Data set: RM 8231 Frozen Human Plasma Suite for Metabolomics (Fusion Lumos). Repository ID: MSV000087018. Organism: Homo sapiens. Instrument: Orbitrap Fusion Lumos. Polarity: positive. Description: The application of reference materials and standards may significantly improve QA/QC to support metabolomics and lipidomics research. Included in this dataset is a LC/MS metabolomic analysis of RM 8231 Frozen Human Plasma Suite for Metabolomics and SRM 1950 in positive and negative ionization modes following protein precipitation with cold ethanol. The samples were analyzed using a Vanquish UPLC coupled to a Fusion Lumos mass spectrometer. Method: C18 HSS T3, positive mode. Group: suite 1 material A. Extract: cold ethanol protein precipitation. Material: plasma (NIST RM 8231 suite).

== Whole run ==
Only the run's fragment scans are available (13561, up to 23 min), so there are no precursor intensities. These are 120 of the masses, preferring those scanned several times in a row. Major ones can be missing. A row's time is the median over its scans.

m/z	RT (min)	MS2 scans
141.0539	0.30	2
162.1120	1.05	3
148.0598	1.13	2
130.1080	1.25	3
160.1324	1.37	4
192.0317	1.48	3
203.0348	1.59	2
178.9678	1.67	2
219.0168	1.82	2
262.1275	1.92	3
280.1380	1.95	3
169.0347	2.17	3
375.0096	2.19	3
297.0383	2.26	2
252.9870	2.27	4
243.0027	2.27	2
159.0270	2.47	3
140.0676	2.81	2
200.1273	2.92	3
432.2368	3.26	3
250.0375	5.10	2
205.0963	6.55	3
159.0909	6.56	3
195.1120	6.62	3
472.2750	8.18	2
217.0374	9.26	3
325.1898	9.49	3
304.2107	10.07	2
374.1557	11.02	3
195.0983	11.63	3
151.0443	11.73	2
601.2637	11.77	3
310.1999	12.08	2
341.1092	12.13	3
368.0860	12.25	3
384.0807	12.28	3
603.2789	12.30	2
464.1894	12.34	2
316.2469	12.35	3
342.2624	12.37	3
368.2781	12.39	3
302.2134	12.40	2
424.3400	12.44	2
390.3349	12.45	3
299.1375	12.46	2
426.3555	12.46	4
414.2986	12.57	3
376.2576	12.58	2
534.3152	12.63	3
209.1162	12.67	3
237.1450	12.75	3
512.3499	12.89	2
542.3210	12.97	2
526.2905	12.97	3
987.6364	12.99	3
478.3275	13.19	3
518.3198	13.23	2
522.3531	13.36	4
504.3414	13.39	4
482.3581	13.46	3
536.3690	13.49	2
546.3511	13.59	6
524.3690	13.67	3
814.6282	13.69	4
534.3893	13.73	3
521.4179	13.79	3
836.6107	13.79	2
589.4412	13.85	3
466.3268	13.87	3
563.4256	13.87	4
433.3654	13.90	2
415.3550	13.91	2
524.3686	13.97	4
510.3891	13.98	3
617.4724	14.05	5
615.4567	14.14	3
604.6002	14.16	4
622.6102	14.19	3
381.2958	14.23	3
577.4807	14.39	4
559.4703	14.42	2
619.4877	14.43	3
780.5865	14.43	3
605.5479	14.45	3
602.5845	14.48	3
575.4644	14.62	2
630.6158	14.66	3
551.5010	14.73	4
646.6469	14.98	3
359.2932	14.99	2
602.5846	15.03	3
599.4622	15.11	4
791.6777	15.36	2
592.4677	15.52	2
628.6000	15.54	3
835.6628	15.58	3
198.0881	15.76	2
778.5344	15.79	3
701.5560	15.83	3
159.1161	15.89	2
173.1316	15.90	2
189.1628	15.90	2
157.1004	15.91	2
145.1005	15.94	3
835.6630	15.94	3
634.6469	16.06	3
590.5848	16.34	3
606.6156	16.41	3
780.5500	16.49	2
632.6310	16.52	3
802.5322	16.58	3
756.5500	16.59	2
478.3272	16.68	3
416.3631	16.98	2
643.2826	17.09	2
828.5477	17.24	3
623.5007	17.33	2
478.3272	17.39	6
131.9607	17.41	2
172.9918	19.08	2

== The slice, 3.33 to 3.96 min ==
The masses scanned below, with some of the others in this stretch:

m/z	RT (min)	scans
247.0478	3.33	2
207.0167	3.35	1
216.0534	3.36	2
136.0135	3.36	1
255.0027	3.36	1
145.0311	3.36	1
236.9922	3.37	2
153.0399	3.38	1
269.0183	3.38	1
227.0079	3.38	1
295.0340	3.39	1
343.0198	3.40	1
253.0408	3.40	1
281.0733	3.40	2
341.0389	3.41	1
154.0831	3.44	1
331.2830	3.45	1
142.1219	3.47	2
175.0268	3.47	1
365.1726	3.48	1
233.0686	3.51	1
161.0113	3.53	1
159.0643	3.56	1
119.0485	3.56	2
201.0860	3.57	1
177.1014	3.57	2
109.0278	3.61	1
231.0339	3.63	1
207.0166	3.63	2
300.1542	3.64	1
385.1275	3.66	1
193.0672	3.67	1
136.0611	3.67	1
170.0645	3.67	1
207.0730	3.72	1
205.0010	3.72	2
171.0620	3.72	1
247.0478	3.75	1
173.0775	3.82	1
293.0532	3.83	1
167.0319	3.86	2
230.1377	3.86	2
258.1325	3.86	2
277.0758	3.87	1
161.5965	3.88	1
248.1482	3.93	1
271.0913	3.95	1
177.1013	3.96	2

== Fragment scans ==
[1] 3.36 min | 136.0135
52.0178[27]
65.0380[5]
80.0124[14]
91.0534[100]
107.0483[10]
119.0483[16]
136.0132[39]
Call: Small ions: 80.0124 C4H2NO+, 52.0178 C3H2N+.

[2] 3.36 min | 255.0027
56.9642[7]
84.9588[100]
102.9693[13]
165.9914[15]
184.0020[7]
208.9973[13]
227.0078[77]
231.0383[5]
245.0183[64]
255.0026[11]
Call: Likely calcium adduct ion: CaC6H7N4O5+. Confidence 0.59.

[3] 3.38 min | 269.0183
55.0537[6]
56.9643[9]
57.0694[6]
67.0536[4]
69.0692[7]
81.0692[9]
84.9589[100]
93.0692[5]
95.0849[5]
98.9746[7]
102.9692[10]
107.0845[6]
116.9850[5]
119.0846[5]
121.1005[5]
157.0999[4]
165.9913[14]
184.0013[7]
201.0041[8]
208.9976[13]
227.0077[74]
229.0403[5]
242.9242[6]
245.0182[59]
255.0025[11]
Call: Likely calcium adduct ion: CaC7H9N4O5+. Confidence 0.55.

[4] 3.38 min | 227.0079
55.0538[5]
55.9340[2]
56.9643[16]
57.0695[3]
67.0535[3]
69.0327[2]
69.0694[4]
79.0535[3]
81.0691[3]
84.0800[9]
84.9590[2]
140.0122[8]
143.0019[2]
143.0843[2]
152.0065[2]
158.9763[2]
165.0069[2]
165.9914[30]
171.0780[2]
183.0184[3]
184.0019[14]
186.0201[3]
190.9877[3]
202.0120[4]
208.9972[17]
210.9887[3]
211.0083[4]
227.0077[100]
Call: Reads as metal adduct ion. Confidence 0.53.

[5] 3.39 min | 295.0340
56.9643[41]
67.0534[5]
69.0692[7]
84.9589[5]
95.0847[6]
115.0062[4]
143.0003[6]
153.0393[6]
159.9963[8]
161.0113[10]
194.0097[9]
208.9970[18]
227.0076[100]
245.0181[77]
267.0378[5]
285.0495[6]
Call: Small ions: 69.0692 C5H9+.

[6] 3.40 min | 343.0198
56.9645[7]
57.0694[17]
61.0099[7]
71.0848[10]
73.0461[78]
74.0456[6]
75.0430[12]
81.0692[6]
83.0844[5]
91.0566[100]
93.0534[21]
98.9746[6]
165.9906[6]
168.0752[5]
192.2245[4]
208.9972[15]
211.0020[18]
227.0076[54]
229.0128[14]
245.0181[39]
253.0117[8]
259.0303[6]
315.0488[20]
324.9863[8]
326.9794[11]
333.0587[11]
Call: Small ions: 93.0534 C3H9O3+, 83.0844 C6H11+, 81.0692 C6H9+, 75.0430 C3H7O2+, 71.0848 C5H11+, 57.0694 C4H9+.

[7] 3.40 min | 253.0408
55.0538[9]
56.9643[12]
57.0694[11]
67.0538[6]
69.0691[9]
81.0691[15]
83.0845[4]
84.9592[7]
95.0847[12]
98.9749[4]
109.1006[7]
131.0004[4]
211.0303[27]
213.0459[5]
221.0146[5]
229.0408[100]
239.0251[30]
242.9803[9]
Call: Reads as metal adduct ion. Confidence 0.57.

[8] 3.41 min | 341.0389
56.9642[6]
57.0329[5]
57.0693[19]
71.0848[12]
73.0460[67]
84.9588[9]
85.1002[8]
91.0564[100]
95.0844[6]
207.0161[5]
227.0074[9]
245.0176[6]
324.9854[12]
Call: Small ions: 95.0844 C7H11+, 85.1002 C6H13+, 71.0848 C5H11+, 57.0693 C4H9+, 57.0329 C3H5O+.

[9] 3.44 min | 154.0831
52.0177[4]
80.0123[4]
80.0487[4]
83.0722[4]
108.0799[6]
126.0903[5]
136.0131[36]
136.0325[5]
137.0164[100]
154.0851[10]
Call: Ion formula probably C8H12NO2+. Much of the strong signal is not assigned to this ion.

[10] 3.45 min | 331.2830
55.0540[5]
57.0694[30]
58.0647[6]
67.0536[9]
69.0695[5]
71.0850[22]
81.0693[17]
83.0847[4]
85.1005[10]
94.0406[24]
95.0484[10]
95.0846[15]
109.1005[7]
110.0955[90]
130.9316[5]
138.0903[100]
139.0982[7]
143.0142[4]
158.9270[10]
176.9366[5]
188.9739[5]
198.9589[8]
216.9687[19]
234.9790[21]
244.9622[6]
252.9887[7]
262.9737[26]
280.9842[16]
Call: Ion formula C19H39O4+; adduct and structure open. Much of the strong signal is not assigned to this ion.

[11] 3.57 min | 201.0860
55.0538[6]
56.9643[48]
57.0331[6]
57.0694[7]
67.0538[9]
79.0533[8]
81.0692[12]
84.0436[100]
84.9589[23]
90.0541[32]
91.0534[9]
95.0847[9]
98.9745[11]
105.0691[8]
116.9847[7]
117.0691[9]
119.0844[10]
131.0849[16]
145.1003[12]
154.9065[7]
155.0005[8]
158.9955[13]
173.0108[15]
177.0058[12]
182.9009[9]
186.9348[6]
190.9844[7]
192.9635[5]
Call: Ion formula probably C8H13N2O4+.

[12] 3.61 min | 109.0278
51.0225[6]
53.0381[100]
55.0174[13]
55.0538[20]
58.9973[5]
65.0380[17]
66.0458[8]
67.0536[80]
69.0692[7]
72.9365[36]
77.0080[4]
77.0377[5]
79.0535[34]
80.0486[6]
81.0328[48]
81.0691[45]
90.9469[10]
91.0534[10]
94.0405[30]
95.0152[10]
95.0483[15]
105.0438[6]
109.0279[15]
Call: Ion formula probably C6H5O2+. Much of the strong signal is not assigned to this ion.

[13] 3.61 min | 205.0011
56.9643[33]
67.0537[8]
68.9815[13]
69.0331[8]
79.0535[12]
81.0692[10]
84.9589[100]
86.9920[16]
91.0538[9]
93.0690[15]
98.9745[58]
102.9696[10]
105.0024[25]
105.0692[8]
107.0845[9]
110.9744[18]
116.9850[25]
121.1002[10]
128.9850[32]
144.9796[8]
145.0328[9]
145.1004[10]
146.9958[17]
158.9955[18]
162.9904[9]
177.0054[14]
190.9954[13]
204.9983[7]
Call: Likely calcium adduct ion: CaC5H9O6+. Confidence 0.67.

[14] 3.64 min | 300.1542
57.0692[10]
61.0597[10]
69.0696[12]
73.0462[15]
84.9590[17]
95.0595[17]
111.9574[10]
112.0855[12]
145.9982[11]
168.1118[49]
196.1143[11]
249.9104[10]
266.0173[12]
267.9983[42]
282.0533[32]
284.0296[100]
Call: Ion formula C13H22N3O5+; adduct and structure open. This scan alone may not settle the call.

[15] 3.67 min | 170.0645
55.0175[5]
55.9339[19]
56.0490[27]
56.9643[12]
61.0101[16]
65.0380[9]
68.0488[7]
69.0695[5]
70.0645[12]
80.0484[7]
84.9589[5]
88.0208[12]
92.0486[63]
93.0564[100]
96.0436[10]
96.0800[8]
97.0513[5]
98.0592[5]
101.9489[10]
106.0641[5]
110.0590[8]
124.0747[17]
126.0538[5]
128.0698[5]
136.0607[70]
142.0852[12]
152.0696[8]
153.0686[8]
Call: Small ions: 136.0607 C5H6N5+, 98.0592 C5H8NO+, 96.0800 C6H10N+, 96.0436 C5H6NO+, 92.0486 C6H6N+, 70.0645 C4H8N+, 68.0488 C4H6N+, 65.0380 C5H5+, 56.0490 C3H6N+. Possible markers: 136.0607 (protonated adenine).

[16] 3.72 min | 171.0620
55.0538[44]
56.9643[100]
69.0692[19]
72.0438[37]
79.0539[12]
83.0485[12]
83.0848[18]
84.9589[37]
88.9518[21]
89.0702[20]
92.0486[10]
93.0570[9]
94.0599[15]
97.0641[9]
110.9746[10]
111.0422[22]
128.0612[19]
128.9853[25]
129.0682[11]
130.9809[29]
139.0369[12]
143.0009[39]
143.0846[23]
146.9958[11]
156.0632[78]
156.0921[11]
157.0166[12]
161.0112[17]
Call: Ion formula probably C6H12NaO4+. Much of the strong signal is not assigned to this ion.

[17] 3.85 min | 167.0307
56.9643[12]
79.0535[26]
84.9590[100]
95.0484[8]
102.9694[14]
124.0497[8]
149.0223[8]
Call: Ion formula probably C6H8NaO4+. Much of the strong signal is not assigned to this ion.

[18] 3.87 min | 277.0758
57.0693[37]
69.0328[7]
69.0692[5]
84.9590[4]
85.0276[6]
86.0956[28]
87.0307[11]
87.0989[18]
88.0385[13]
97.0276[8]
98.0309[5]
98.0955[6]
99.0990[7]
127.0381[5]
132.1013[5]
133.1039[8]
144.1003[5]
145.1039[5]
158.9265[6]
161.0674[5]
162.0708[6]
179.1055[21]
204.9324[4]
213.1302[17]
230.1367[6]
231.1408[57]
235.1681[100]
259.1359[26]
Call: Small ions: 88.0385 C3H6NO2+, 69.0692 C5H9+, 69.0328 C4H5O+, 57.0693 C4H9+.

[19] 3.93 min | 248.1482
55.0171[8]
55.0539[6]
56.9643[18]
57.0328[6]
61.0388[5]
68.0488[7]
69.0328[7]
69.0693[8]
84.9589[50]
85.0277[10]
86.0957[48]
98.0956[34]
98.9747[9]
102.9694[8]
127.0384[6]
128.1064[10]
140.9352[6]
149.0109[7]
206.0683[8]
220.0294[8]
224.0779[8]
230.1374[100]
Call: C11H22NO5+; most likely C11H21NO5 as [M+H]+. No structure assigned. Confidence 0.90.
Possible structures for C11H21NO5 [M+H]+ (probability): OCC1OC(O)(CN2CCCCC2)C(O)C1O: 0.12; 2-(hydroxymethyl)-6-piperidin-1-yloxane-3,4,5-triol, OCC1OC(N2CCCCC2)C(O)C(O)C1O: 0.05; none of these: 0.83
Fragment ions: 230.1374 C11H20NO4+ (H2O lost); 128.1064 C7H14NO+; 127.0384 C6H7O3+; 98.0956 C6H12N+; 86.0957 C5H12N+; 85.0277 C4H5O2+; 69.0693 C5H9+; 69.0328 C4H5O+; 68.0488 C4H6N+; 57.0328 C3H5O+; 55.0539 C4H7+; 55.0171 C3H3O+

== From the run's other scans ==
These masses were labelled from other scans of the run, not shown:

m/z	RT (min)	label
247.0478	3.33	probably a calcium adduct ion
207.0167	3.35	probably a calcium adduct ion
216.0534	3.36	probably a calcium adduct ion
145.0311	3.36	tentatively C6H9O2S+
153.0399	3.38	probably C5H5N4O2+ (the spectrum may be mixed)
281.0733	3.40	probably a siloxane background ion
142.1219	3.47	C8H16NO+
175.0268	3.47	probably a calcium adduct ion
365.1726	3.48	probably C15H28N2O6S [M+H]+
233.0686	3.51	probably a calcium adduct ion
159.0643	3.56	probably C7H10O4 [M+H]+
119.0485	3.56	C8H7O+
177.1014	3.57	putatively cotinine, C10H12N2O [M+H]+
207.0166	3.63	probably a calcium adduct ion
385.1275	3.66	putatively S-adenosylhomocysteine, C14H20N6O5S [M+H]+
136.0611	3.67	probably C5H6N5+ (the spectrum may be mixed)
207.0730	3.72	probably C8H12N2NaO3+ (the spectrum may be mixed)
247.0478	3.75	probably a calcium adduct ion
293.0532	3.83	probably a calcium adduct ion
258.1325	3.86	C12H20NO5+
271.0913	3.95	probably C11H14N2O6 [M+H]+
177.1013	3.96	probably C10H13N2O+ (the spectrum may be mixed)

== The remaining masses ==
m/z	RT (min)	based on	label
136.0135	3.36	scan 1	unknown
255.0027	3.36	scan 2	probably a calcium adduct ion
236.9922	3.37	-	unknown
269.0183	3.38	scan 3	probably a calcium adduct ion
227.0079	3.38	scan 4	probably a metal adduct ion
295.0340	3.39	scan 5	unknown
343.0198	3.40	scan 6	unknown
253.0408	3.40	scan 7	probably a metal adduct ion
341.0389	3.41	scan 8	unknown
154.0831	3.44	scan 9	tentatively C8H12NO2+ (the spectrum may be mixed)
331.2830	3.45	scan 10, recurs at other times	probably C19H39O4+ (the spectrum may be mixed) (perhaps background, or a peak's tail)
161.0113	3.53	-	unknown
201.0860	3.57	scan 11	tentatively C8H13N2O4+
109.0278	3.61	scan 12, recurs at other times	tentatively C6H5O2+ (the spectrum may be mixed) (perhaps background, or a peak's tail)
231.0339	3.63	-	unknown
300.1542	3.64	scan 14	probably C13H22N3O5+
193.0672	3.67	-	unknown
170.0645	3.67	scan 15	unknown
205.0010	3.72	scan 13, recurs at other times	probably a calcium adduct ion (perhaps background, or a peak's tail)
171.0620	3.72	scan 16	tentatively C6H12NaO4+ (the spectrum may be mixed)
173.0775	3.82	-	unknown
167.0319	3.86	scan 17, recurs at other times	tentatively C6H8NaO4+ (the spectrum may be mixed) (perhaps background, or a peak's tail)
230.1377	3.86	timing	probably [M+H-H2O]+ of the molecule that gives 248.1482 (C11H21NO5)
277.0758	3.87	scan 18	unknown
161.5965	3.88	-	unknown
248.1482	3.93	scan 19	probably C11H21NO5 [M+H]+

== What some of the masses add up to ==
- At 3.93 min, 2 masses probably come from one molecule, C11H21NO5: 248.1482 [M+H]+ and 230.1377 [M+H-H2O]+.